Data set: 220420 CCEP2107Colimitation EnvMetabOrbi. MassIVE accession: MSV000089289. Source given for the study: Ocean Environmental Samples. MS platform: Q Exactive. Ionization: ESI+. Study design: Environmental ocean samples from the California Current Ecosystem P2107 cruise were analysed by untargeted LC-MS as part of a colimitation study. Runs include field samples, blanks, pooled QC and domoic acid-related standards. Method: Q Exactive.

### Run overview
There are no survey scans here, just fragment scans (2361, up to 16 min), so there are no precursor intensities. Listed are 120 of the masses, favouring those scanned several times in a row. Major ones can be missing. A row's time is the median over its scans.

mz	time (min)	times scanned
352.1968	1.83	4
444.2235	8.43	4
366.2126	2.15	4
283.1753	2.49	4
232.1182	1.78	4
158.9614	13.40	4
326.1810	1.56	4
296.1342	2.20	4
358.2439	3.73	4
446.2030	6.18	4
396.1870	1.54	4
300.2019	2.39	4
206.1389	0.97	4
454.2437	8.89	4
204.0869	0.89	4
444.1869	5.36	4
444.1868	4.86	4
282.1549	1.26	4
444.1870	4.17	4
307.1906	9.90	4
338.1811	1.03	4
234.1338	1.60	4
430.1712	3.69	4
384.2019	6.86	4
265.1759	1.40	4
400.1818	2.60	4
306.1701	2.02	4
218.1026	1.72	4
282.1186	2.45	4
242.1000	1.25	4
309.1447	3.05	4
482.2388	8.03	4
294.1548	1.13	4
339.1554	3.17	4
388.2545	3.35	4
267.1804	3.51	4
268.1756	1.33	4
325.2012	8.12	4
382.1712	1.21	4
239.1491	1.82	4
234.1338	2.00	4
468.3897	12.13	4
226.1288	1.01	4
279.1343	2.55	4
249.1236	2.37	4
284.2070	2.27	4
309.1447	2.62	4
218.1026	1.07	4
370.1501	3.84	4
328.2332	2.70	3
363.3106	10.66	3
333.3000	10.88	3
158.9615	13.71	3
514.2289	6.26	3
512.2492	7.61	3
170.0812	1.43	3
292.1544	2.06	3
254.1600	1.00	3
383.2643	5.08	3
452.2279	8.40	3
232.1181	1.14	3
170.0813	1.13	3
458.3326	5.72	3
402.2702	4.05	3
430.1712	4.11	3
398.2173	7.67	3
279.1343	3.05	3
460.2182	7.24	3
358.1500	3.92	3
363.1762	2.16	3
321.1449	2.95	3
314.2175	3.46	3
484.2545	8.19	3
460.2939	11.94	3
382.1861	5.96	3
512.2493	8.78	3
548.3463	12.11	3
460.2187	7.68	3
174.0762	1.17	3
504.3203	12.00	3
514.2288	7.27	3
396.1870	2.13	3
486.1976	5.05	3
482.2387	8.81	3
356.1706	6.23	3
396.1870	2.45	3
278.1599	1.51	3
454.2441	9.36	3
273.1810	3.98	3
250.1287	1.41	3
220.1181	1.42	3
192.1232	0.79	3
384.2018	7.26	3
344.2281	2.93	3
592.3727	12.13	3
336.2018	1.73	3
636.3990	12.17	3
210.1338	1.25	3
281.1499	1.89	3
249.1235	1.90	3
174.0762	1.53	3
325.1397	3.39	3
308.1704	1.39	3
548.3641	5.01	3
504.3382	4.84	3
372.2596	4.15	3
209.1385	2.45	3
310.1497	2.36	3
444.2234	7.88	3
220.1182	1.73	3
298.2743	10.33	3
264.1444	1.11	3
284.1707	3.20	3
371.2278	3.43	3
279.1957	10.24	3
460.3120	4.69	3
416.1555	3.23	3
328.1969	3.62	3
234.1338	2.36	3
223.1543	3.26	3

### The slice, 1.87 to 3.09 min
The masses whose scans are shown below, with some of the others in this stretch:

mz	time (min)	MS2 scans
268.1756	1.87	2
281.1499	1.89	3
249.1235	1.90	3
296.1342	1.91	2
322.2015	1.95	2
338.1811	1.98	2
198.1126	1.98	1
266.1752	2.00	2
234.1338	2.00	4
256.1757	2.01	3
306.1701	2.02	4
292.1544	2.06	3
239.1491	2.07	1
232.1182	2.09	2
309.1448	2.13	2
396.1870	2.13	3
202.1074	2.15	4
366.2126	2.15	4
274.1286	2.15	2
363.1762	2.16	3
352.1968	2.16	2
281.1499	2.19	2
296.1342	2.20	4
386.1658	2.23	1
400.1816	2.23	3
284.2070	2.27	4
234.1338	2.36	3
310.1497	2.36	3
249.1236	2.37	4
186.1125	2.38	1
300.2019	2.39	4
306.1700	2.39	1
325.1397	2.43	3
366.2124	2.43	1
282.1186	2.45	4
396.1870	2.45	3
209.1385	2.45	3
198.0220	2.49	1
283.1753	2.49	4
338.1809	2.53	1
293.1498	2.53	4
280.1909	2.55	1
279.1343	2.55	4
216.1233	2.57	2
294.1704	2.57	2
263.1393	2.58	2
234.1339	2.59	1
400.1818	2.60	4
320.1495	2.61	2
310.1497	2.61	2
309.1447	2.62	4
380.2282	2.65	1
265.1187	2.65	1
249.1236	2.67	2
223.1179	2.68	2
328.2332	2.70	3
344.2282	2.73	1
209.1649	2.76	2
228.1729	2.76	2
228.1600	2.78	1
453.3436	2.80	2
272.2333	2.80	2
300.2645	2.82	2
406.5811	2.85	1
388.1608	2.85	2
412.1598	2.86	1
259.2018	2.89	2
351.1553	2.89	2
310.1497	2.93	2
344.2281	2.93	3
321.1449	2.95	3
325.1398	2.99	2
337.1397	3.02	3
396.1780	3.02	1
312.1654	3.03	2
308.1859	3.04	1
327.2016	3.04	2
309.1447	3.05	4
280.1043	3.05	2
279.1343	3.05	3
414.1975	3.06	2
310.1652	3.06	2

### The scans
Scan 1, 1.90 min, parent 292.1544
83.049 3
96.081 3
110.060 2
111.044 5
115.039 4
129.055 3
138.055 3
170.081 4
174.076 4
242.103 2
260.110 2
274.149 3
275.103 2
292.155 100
Ion formula C16H22NO4+; adduct and structure open.
Peak formulas, by exact mass: m/z 83.049 C5H7O+ | m/z 96.081 C6H10N+ | m/z 110.060 C6H8NO+ | m/z 111.044 C6H7O2+ | m/z 115.039 C5H7O3+ | m/z 129.055 C6H9O3+ | m/z 138.055 C7H8NO2+ | m/z 170.081 C8H12NO3+ | m/z 174.076 C7H12NO4+ | m/z 292.155 C16H22NO4+ (precursor)

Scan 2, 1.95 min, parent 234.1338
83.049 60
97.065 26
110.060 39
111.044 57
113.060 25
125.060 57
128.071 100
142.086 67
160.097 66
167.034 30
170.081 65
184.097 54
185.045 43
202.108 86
Ion formula C10H20NO5+; adduct and structure open. Likely class: Organooxygen compounds.
Peak formulas, by exact mass: m/z 83.049 C5H7O+ | m/z 97.065 C6H9O+ | m/z 110.060 C6H8NO+ | m/z 111.044 C6H7O2+ | m/z 113.060 C6H9O2+ | m/z 125.060 C7H9O2+ | m/z 128.071 C6H10NO2+ | m/z 142.086 C7H12NO2+ (C3H8O3 lost) | m/z 160.097 C7H14NO3+ (C3H6O2 lost) | m/z 170.081 C8H12NO3+ | m/z 184.097 C9H14NO3+ | m/z 202.108 C9H16NO4+ (CH4O lost)

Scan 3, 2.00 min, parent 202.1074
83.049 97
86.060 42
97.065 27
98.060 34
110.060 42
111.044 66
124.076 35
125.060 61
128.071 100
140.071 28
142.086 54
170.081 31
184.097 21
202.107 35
Ion formula C9H16NO4+; adduct and structure open. May be an in-source fragment.
Peak formulas, by exact mass: m/z 83.049 C5H7O+ | m/z 86.060 C4H8NO+ | m/z 97.065 C6H9O+ | m/z 98.060 C5H8NO+ | m/z 110.060 C6H8NO+ (C3H8O3 lost) | m/z 111.044 C6H7O2+ (C3H9NO2 lost) | m/z 124.076 C7H10NO+ (C2H6O3 lost) | m/z 125.060 C7H9O2+ (C2H7NO2 lost) | m/z 128.071 C6H10NO2+ (C3H6O2 lost) | m/z 140.071 C7H10NO2+ (C2H6O2 lost) | m/z 142.086 C7H12NO2+ (C2H4O2 lost) | m/z 170.081 C8H12NO3+ (CH4O lost) | m/z 184.097 C9H14NO3+ (H2O lost) | m/z 202.107 C9H16NO4+ (precursor)

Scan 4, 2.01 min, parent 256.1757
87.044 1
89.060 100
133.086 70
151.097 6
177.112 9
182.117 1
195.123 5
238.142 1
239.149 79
pentaethylene glycol, OCCOCCOCCOCCOCCO; C10H22O6, [M+NH4]+. No standard was run.
Peak formulas, by exact mass: m/z 89.060 C4H9O2+ (piece *CCOCCO) | m/z 133.086 C6H13O3+ (piece *CCOCCOCCO) | m/z 151.097 C6H15O4+ (piece *OCCOCCOCCO) | m/z 177.112 C8H17O4+ (piece *CCOCCOCCOCCO) | m/z 195.123 C8H19O5+ (piece *OCCOCCOCCOCCO) | m/z 239.149 C10H23O6+ (NH3 lost)
Candidates for C10H22O6 [M+NH4]+, with the chance of each: pentaethylene glycol, OCCOCCOCCOCCOCCO, p=0.91 | not listed, p=0.09

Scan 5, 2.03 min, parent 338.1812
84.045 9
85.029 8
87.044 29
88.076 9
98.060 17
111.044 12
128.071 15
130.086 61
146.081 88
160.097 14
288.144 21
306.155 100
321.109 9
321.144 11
Ion C14H28NO8+, likely [M+H]+ of C14H27NO8; structure open.
Peak formulas, by exact mass: m/z 84.045 C4H6NO+ | m/z 85.029 C4H5O2+ | m/z 87.044 C4H7O2+ | m/z 88.076 C4H10NO+ | m/z 98.060 C5H8NO+ | m/z 111.044 C6H7O2+ | m/z 128.071 C6H10NO2+ | m/z 130.086 C6H12NO2+ | m/z 146.081 C6H12NO3+ | m/z 160.097 C7H14NO3+ | m/z 288.144 C13H22NO6+ | m/z 306.155 C13H24NO7+ (CH4O lost)

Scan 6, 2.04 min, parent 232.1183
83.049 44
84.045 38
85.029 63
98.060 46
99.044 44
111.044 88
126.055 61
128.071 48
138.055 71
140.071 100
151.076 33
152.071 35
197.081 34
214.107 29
Ion formula C10H18NO5+; adduct and structure open.
Peak formulas, by exact mass: m/z 83.049 C5H7O+ | m/z 84.045 C4H6NO+ | m/z 85.029 C4H5O2+ | m/z 98.060 C5H8NO+ | m/z 99.044 C5H7O2+ | m/z 111.044 C6H7O2+ | m/z 126.055 C6H8NO2+ | m/z 128.071 C6H10NO2+ | m/z 138.055 C7H8NO2+ | m/z 140.071 C7H10NO2+ (C3H8O3 lost) | m/z 151.076 C9H11O2+ | m/z 152.071 C8H10NO2+ | m/z 197.081 C10H13O4+ (H2O + NH3 lost) | m/z 214.107 C10H16NO4+ (H2O lost)

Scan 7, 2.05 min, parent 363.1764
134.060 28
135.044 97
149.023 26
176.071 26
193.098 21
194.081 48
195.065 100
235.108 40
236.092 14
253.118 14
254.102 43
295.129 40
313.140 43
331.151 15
Ion C15H27N2O8+, likely [M+H]+ of C15H26N2O8; structure open.
Peak formulas, by exact mass: m/z 134.060 C8H8NO+ | m/z 135.044 C8H7O2+ | m/z 149.023 C8H5O3+ | m/z 176.071 C10H10NO2+ | m/z 193.098 C10H13N2O2+ | m/z 194.081 C10H12NO3+ | m/z 195.065 C10H11O4+ | m/z 235.108 C12H15N2O3+ | m/z 236.092 C12H14NO4+ | m/z 253.118 C12H17N2O4+ | m/z 254.102 C12H16NO5+ | m/z 295.129 C14H19N2O5+ | m/z 313.140 C14H21N2O6+
Candidates for C15H26N2O8 [M+H]+, with the chance of each: COC(=O)C1(OC)CC(O)C(NC(C)=O)C(C(NC(C)=O)C(C)O)O1 (in silico), p=0.14 | not listed, p=0.86

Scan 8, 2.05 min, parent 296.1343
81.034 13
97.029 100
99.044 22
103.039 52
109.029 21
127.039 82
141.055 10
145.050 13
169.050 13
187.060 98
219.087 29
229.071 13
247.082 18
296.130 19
Ion C11H22NO8+, likely [M+NH4]+ of C11H18O8; structure open.
Peak formulas, by exact mass: m/z 81.034 C5H5O+ | m/z 97.029 C5H5O2+ | m/z 99.044 C5H7O2+ | m/z 103.039 C4H7O3+ | m/z 109.029 C6H5O2+ | m/z 127.039 C6H7O3+ | m/z 141.055 C7H9O3+ | m/z 145.050 C6H9O4+ | m/z 169.050 C8H9O4+ | m/z 187.060 C8H11O5+ | m/z 219.087 C9H15O6+ (C2H7NO2 lost) | m/z 229.071 C10H13O6+ | m/z 247.082 C10H15O7+

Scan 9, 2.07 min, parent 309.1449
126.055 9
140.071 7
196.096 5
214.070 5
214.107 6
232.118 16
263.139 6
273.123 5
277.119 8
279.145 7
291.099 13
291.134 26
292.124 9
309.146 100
Ion formula C15H21N2O5+; adduct and structure open.
Peak formulas, by exact mass: m/z 126.055 C6H8NO2+ | m/z 140.071 C7H10NO2+ | m/z 214.070 C9H12NO5+ (C6H9N lost) | m/z 214.107 C10H16NO4+ (C5H5NO lost) | m/z 232.118 C10H18NO5+ (C5H3N lost) | m/z 263.139 C14H19N2O3+ (CH2O2 lost) | m/z 273.123 C15H17N2O3+ (2 H2O lost) | m/z 277.119 C14H17N2O4+ (CH4O lost) | m/z 291.134 C15H19N2O4+ (H2O lost) | m/z 309.146 C15H21N2O5+ (precursor)

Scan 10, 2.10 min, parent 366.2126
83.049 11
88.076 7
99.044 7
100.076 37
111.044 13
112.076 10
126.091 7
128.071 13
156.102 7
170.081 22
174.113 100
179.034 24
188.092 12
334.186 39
Ion C16H32NO8+, likely [M+H]+ of C16H31NO8; structure open.
Peak formulas, by exact mass: m/z 83.049 C5H7O+ | m/z 88.076 C4H10NO+ | m/z 99.044 C5H7O2+ | m/z 100.076 C5H10NO+ | m/z 111.044 C6H7O2+ | m/z 112.076 C6H10NO+ | m/z 126.091 C7H12NO+ | m/z 128.071 C6H10NO2+ | m/z 156.102 C8H14NO2+ | m/z 170.081 C8H12NO3+ | m/z 174.113 C8H16NO3+ | m/z 179.034 C9H7O4+ | m/z 188.092 C8H14NO4+ | m/z 334.186 C15H28NO7+ (CH4O lost)

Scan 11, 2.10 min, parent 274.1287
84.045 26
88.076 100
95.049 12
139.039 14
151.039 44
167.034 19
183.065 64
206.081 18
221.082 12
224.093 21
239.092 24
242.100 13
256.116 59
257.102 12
Ion formula C12H20NO6+; adduct and structure open.
Peak formulas, by exact mass: m/z 84.045 C4H6NO+ | m/z 88.076 C4H10NO+ | m/z 95.049 C6H7O+ | m/z 139.039 C7H7O3+ | m/z 183.065 C9H11O4+ (C3H9NO2 lost) | m/z 206.081 C11H12NO3+ | m/z 221.082 C12H13O4+ (2 H2O + NH3 lost) | m/z 224.093 C11H14NO4+ | m/z 239.092 C12H15O5+ (H2O + NH3 lost) | m/z 257.102 C12H17O6+ (NH3 lost)

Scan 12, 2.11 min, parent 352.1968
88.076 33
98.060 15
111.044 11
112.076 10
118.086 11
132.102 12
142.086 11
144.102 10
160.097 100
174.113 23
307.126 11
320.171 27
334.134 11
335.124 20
Ion C15H30NO8+, likely [M+H]+ of C15H29NO8; structure open. Likely class: Organooxygen compounds.
Peak formulas, by exact mass: m/z 88.076 C4H10NO+ | m/z 98.060 C5H8NO+ | m/z 111.044 C6H7O2+ | m/z 112.076 C6H10NO+ | m/z 118.086 C5H12NO2+ | m/z 132.102 C6H14NO2+ | m/z 142.086 C7H12NO2+ | m/z 144.102 C7H14NO2+ | m/z 160.097 C7H14NO3+ | m/z 174.113 C8H16NO3+ | m/z 320.171 C14H26NO7+ (CH4O lost)

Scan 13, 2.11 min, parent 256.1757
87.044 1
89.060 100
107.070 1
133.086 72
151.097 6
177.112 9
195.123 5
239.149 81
pentaethylene glycol, OCCOCCOCCOCCOCCO; C10H22O6, [M+NH4]+. No standard was run. Likely class: Organooxygen compounds.
Peak formulas, by exact mass: m/z 89.060 C4H9O2+ (piece *CCOCCO) | m/z 133.086 C6H13O3+ (piece *CCOCCOCCO) | m/z 151.097 C6H15O4+ (piece *OCCOCCOCCO) | m/z 177.112 C8H17O4+ (piece *CCOCCOCCOCCO) | m/z 195.123 C8H19O5+ (piece *OCCOCCOCCOCCO) | m/z 239.149 C10H23O6+ (NH3 lost)
Candidates for C10H22O6 [M+NH4]+, with the chance of each: pentaethylene glycol, OCCOCCOCCOCCOCCO, p=0.91 | not listed, p=0.09

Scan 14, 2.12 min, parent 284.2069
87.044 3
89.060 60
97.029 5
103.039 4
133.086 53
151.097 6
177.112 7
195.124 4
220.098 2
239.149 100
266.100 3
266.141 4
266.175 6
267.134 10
Ion C12H30NO6+, likely [M+NH4]+ of C12H26O6; structure open. Likely class: Organooxygen compounds.
Peak formulas, by exact mass: m/z 89.060 C4H9O2+ | m/z 97.029 C5H5O2+ | m/z 103.039 C4H7O3+ | m/z 133.086 C6H13O3+ | m/z 151.097 C6H15O4+ | m/z 239.149 C10H23O6+ (C2H7N lost)
Candidates for C12H26O6 [M+NH4]+, with the chance of each: 3,6,9,12,15-Pentaoxaheptadecan-1-ol, CCOCCOCCOCCOCCOCCO, p=0.41 | not listed, p=0.59

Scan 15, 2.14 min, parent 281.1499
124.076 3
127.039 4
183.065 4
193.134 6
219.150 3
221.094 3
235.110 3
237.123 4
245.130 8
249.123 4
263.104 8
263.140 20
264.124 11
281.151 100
Ion formula C14H21N2O4+; adduct and structure open.
Peak formulas, by exact mass: m/z 124.076 C7H10NO+ | m/z 127.039 C6H7O3+ | m/z 183.065 C9H11O4+ (C5H10N2 lost) | m/z 193.134 C11H17N2O+ (C3H4O3 lost) | m/z 219.150 C13H19N2O+ (CH2O3 lost) | m/z 237.123 C12H17N2O3+ (C2H4O lost) | m/z 245.130 C14H17N2O2+ (2 H2O lost) | m/z 249.123 C13H17N2O3+ (CH4O lost) | m/z 263.140 C14H19N2O3+ (H2O lost) | m/z 264.124 C14H18NO4+ (NH3 lost) | m/z 281.151 C14H21N2O4+ (precursor)

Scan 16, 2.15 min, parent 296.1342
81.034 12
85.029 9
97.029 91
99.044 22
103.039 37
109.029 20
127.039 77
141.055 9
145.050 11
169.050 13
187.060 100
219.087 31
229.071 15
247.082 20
Ion C11H22NO8+, likely [M+NH4]+ of C11H18O8; structure open.
Peak formulas, by exact mass: m/z 81.034 C5H5O+ | m/z 85.029 C4H5O2+ | m/z 97.029 C5H5O2+ | m/z 99.044 C5H7O2+ | m/z 103.039 C4H7O3+ | m/z 109.029 C6H5O2+ | m/z 127.039 C6H7O3+ | m/z 141.055 C7H9O3+ | m/z 145.050 C6H9O4+ | m/z 169.050 C8H9O4+ | m/z 187.060 C8H11O5+ | m/z 219.087 C9H15O6+ (C2H7NO2 lost) | m/z 229.071 C10H13O6+ | m/z 247.082 C10H15O7+

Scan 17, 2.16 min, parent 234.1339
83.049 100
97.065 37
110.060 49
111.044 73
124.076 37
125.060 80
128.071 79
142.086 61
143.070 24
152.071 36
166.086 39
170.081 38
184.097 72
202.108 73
Ion formula C10H20NO5+; adduct and structure open. Likely class: Organooxygen compounds.
Peak formulas, by exact mass: m/z 83.049 C5H7O+ | m/z 97.065 C6H9O+ | m/z 110.060 C6H8NO+ | m/z 111.044 C6H7O2+ | m/z 124.076 C7H10NO+ | m/z 125.060 C7H9O2+ | m/z 128.071 C6H10NO2+ | m/z 142.086 C7H12NO2+ (C3H8O3 lost) | m/z 143.070 C7H11O3+ (C3H9NO2 lost) | m/z 152.071 C8H10NO2+ | m/z 166.086 C9H12NO2+ | m/z 170.081 C8H12NO3+ | m/z 184.097 C9H14NO3+ | m/z 202.108 C9H16NO4+ (CH4O lost)

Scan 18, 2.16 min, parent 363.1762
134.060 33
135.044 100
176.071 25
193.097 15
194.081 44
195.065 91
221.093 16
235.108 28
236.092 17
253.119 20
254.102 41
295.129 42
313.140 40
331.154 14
Ion C15H27N2O8+, likely [M+H]+ of C15H26N2O8; structure open. Likely class: Organooxygen compounds.
Peak formulas, by exact mass: m/z 134.060 C8H8NO+ | m/z 135.044 C8H7O2+ | m/z 176.071 C10H10NO2+ | m/z 193.097 C10H13N2O2+ | m/z 194.081 C10H12NO3+ | m/z 195.065 C10H11O4+ | m/z 235.108 C12H15N2O3+ | m/z 236.092 C12H14NO4+ | m/z 253.119 C12H17N2O4+ | m/z 254.102 C12H16NO5+ | m/z 295.129 C14H19N2O5+ | m/z 313.140 C14H21N2O6+
Candidates for C15H26N2O8 [M+H]+, with the chance of each: COC(=O)C1(OC)CC(O)C(NC(C)=O)C(C(NC(C)=O)C(C)O)O1 (in silico), p=0.14 | not listed, p=0.86

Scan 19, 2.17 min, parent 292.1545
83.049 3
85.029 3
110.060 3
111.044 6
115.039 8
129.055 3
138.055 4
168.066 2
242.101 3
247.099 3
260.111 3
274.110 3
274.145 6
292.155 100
Ion formula C16H22NO4+; adduct and structure open.
Peak formulas, by exact mass: m/z 83.049 C5H7O+ | m/z 85.029 C4H5O2+ | m/z 110.060 C6H8NO+ | m/z 111.044 C6H7O2+ | m/z 115.039 C5H7O3+ | m/z 129.055 C6H9O3+ | m/z 138.055 C7H8NO2+ | m/z 168.066 C8H10NO3+ | m/z 292.155 C16H22NO4+ (precursor)

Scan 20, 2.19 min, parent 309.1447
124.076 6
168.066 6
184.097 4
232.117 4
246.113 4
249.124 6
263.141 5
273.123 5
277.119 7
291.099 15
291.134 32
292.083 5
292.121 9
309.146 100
Ion formula C15H21N2O5+; adduct and structure open.
Peak formulas, by exact mass: m/z 124.076 C7H10NO+ | m/z 168.066 C8H10NO3+ | m/z 184.097 C9H14NO3+ | m/z 246.113 C14H16NO3+ (CH5NO2 lost) | m/z 249.124 C13H17N2O3+ (C2H4O2 lost) | m/z 273.123 C15H17N2O3+ (2 H2O lost) | m/z 277.119 C14H17N2O4+ (CH4O lost) | m/z 291.134 C15H19N2O4+ (H2O lost) | m/z 309.146 C15H21N2O5+ (precursor)

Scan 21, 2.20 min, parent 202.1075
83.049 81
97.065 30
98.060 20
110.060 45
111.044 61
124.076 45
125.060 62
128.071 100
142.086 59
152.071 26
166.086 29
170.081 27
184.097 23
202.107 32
Ion formula C9H16NO4+; adduct and structure open. May be an in-source fragment.
Peak formulas, by exact mass: m/z 83.049 C5H7O+ | m/z 97.065 C6H9O+ | m/z 98.060 C5H8NO+ | m/z 110.060 C6H8NO+ (C3H8O3 lost) | m/z 111.044 C6H7O2+ (C3H9NO2 lost) | m/z 124.076 C7H10NO+ (C2H6O3 lost) | m/z 125.060 C7H9O2+ (C2H7NO2 lost) | m/z 128.071 C6H10NO2+ (C3H6O2 lost) | m/z 142.086 C7H12NO2+ (C2H4O2 lost) | m/z 152.071 C8H10NO2+ | m/z 166.086 C9H12NO2+ (2 H2O lost) | m/z 170.081 C8H12NO3+ (CH4O lost) | m/z 184.097 C9H14NO3+ (H2O lost) | m/z 202.107 C9H16NO4+ (precursor)

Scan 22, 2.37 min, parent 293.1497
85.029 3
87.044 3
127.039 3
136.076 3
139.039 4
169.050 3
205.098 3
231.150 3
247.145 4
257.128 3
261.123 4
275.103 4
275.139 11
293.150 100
Ion formula C15H21N2O4+; adduct and structure open. A better scan would help confirm this.
Peak formulas, by exact mass: m/z 85.029 C4H5O2+ | m/z 87.044 C4H7O2+ | m/z 127.039 C6H7O3+ | m/z 136.076 C8H10NO+ | m/z 139.039 C7H7O3+ | m/z 169.050 C8H9O4+ | m/z 205.098 C11H13N2O2+ (C4H8O2 lost) | m/z 231.150 C14H19N2O+ (CH2O3 lost) | m/z 247.145 C14H19N2O2+ (CH2O2 lost) | m/z 257.128 C15H17N2O2+ (2 H2O lost) | m/z 261.123 C14H17N2O3+ (CH4O lost) | m/z 275.139 C15H19N2O3+ (H2O lost) | m/z 293.150 C15H21N2O4+ (precursor)

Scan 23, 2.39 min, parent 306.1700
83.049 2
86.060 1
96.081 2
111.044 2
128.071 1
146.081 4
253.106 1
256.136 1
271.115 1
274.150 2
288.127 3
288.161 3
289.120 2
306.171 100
Tentative composition C17H24NO4+.
Peak formulas, by exact mass: m/z 83.049 C5H7O+ | m/z 86.060 C4H8NO+ | m/z 96.081 C6H10N+ | m/z 111.044 C6H7O2+ | m/z 128.071 C6H10NO2+ | m/z 146.081 C6H12NO3+ | m/z 306.171 C17H24NO4+ (precursor)

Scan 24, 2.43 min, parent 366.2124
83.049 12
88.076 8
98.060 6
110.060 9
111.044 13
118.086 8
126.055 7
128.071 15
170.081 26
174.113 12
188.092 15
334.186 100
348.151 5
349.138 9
Ion C16H32NO8+, likely [M+H]+ of C16H31NO8; structure open.
Peak formulas, by exact mass: m/z 83.049 C5H7O+ | m/z 88.076 C4H10NO+ | m/z 98.060 C5H8NO+ | m/z 110.060 C6H8NO+ | m/z 111.044 C6H7O2+ | m/z 118.086 C5H12NO2+ | m/z 126.055 C6H8NO2+ | m/z 128.071 C6H10NO2+ | m/z 170.081 C8H12NO3+ | m/z 174.113 C8H16NO3+ | m/z 188.092 C8H14NO4+ | m/z 334.186 C15H28NO7+ (CH4O lost)

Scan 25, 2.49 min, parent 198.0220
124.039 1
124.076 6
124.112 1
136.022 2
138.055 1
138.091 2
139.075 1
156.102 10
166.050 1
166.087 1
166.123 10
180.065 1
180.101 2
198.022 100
Small ions: 138.055 C7H8NO2+, 124.039 C6H6NO2+.

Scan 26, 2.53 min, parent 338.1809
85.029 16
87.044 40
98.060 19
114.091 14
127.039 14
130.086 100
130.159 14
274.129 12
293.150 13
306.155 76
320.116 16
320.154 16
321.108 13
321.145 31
Tentative composition C14H28NO8+. The call may need more than this one scan.
Peak formulas, by exact mass: m/z 85.029 C4H5O2+ | m/z 87.044 C4H7O2+ | m/z 98.060 C5H8NO+ | m/z 114.091 C6H12NO+ | m/z 127.039 C6H7O3+ | m/z 130.086 C6H12NO2+ | m/z 130.159 C8H20N+ | m/z 274.129 C12H20NO6+ | m/z 306.155 C13H24NO7+ (CH4O lost)

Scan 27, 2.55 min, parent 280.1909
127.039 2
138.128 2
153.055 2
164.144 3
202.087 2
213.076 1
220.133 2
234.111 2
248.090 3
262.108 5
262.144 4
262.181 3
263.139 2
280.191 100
Probably not a sample metabolite as such: calcium adduct ion, CaC10H30N3O3+.

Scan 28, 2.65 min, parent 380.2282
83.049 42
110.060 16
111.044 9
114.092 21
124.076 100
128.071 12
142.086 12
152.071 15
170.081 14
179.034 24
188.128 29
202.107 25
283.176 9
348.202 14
Ion C17H34NO8+, likely [M+H]+ of C17H33NO8; structure open.
Peak formulas, by exact mass: m/z 83.049 C5H7O+ | m/z 110.060 C6H8NO+ | m/z 111.044 C6H7O2+ | m/z 114.092 C6H12NO+ | m/z 124.076 C7H10NO+ | m/z 128.071 C6H10NO2+ | m/z 142.086 C7H12NO2+ | m/z 152.071 C8H10NO2+ | m/z 170.081 C8H12NO3+ | m/z 179.034 C9H7O4+ | m/z 188.128 C9H18NO3+ | m/z 202.107 C9H16NO4+ | m/z 283.176 C12H27O7+ (C5H7NO lost) | m/z 348.202 C16H30NO7+ (CH4O lost)

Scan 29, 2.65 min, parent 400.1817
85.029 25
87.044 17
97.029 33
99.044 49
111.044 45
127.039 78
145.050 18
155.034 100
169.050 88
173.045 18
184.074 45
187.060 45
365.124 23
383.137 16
Small ions: 173.045 C7H9O5+, 169.050 C8H9O4+, 155.034 C7H7O4+, 145.050 C6H9O4+, 127.039 C6H7O3+, 111.044 C6H7O2+, 99.044 C5H7O2+, 97.029 C5H5O2+, 87.044 C4H7O2+, 85.029 C4H5O2+.

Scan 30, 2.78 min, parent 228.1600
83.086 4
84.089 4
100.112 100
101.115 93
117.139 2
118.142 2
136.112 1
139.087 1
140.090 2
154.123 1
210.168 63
Tentative composition C12H22NO3+. This ion alone may not settle the call.

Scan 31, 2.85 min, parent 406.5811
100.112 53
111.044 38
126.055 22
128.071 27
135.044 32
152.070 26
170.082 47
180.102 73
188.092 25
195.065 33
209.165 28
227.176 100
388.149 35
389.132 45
Small ions: 170.082 C8H12NO3+, 152.070 C8H10NO2+, 128.071 C6H10NO2+, 126.055 C6H8NO2+, 111.044 C6H7O2+, 100.112 C6H14N+.

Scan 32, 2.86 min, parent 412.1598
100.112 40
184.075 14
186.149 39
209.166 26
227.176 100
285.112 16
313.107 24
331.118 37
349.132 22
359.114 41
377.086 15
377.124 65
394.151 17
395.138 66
Tentative composition C19H26NO9+. A better scan would help confirm this.
Peak formulas, by exact mass: m/z 186.149 C10H20NO2+ | m/z 285.112 C17H17O4+ | m/z 313.107 C18H17O5+ | m/z 331.118 C18H19O6+ | m/z 359.114 C19H19O7+ (2 H2O + NH3 lost) | m/z 377.124 C19H21O8+ (H2O + NH3 lost) | m/z 394.151 C19H24NO8+ (H2O lost)

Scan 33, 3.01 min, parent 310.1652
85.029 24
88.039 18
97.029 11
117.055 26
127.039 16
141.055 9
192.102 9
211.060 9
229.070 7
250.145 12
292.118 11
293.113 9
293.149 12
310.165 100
Tentative composition C16H24NO5+.
Peak formulas, by exact mass: m/z 85.029 C4H5O2+ | m/z 88.039 C3H6NO2+ | m/z 97.029 C5H5O2+ | m/z 117.055 C5H9O3+ | m/z 127.039 C6H7O3+ | m/z 141.055 C7H9O3+ | m/z 192.102 C11H14NO2+ | m/z 211.060 C10H11O5+ (C6H13N lost) | m/z 250.145 C14H20NO3+ (C2H4O2 lost) | m/z 310.165 C16H24NO5+ (precursor)

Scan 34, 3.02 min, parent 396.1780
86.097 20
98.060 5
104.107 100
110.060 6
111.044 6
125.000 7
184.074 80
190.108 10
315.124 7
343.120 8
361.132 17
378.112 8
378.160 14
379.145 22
Tentatively the lipid LPC 8:2;O (C16H30NO8P, [M+H]+).
Peak formulas, by exact mass: m/z 86.097 C5H12N+ | m/z 98.060 C5H8NO+ | m/z 104.107 C5H14NO+ | m/z 110.060 C6H8NO+ | m/z 111.044 C6H7O2+ | m/z 125.000 C2H6O4P+ | m/z 184.074 C5H15NO4P+ | m/z 190.108 C8H16NO4+

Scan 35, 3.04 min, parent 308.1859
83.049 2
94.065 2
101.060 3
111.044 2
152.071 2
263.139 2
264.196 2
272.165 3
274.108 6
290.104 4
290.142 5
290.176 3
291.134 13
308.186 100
Ion formula C17H26NO4+; adduct and structure open. This ion alone may not settle the call.
Peak formulas, by exact mass: m/z 83.049 C5H7O+ | m/z 94.065 C6H8N+ | m/z 101.060 C5H9O2+ | m/z 111.044 C6H7O2+ | m/z 152.071 C8H10NO2+ | m/z 264.196 C16H26NO2+ (CO2 lost) | m/z 272.165 C17H22NO2+ (2 H2O lost) | m/z 290.176 C17H24NO3+ (H2O lost) | m/z 308.186 C17H26NO4+ (precursor)

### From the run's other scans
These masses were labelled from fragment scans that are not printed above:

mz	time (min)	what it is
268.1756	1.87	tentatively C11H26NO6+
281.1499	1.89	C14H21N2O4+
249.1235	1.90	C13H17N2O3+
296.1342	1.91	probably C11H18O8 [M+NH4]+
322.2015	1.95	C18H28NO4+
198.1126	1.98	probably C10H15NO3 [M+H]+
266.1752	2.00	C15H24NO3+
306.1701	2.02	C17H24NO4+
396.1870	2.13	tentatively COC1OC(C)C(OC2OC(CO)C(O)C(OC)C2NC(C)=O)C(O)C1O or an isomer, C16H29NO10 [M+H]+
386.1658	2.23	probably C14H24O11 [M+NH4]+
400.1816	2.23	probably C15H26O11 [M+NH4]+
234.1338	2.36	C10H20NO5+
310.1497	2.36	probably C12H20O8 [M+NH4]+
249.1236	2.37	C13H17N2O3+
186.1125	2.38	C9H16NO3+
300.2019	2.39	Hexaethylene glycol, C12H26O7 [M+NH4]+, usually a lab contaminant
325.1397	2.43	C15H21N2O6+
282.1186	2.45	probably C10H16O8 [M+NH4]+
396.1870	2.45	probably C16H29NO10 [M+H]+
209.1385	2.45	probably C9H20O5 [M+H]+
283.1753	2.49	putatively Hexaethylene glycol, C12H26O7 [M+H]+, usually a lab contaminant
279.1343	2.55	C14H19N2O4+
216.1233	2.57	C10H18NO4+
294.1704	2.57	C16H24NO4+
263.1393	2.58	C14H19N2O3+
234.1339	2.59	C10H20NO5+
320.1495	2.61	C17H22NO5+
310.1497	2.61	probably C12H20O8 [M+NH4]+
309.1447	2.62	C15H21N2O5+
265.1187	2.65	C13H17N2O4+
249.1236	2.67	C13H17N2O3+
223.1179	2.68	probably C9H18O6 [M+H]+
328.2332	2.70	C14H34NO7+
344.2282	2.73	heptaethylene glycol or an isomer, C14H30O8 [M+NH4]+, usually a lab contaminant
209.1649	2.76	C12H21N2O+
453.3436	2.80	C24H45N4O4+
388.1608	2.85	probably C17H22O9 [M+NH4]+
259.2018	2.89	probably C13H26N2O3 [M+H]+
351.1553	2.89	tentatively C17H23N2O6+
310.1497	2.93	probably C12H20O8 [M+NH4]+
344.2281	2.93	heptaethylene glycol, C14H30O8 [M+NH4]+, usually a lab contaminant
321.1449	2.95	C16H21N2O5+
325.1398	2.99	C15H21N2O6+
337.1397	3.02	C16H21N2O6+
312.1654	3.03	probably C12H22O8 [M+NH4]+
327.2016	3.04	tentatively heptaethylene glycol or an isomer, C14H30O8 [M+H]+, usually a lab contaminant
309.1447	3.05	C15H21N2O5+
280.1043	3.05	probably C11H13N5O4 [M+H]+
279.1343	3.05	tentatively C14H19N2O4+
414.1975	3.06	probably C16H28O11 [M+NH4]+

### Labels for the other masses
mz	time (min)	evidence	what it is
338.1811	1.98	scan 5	probably C14H27NO8 [M+H]+
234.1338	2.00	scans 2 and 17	C10H20NO5+
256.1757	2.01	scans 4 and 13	pentaethylene glycol, C10H22O6 [M+NH4]+, usually a lab contaminant
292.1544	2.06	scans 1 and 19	C16H22NO4+
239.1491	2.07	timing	probably [M+H]+ of the molecule that gives 256.1757 (pentaethylene glycol), usually a lab contaminant
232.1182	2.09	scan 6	C10H18NO5+
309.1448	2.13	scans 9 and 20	C15H21N2O5+
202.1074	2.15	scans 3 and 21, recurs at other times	C9H16NO4+ (perhaps background, or a peak's tail)
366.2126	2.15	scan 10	probably C16H31NO8 [M+H]+
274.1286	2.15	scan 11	C12H20NO6+
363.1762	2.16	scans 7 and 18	probably C15H26N2O8 [M+H]+
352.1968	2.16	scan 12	probably C15H29NO8 [M+H]+
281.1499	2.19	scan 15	C14H21N2O4+
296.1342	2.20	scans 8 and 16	probably C11H18O8 [M+NH4]+
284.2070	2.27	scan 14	probably C12H26O6 [M+NH4]+
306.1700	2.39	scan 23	tentatively C17H24NO4+
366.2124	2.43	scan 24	probably C16H31NO8 [M+H]+
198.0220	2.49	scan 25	not assigned
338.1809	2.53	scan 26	tentatively C14H28NO8+
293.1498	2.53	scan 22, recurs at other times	probably C15H21N2O4+ (perhaps background, or a peak's tail)
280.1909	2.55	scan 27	probably a calcium adduct ion
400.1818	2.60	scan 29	not assigned
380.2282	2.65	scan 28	probably C17H33NO8 [M+H]+
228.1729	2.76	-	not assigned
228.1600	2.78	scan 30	tentatively C12H22NO3+
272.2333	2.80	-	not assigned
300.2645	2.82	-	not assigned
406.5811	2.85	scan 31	not assigned
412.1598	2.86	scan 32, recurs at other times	tentatively C19H26NO9+ (perhaps background, or a peak's tail)
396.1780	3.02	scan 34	tentatively LPC 8:2;O, C16H30NO8P [M+H]+
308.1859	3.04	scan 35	probably C17H26NO4+
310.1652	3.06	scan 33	tentatively C16H24NO5+

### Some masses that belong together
- At 2.01 min, 2 masses probably come from one molecule, pentaethylene glycol (C10H22O6), usually a lab contaminant: 256.1757 [M+NH4]+ and 239.1491 [M+H]+.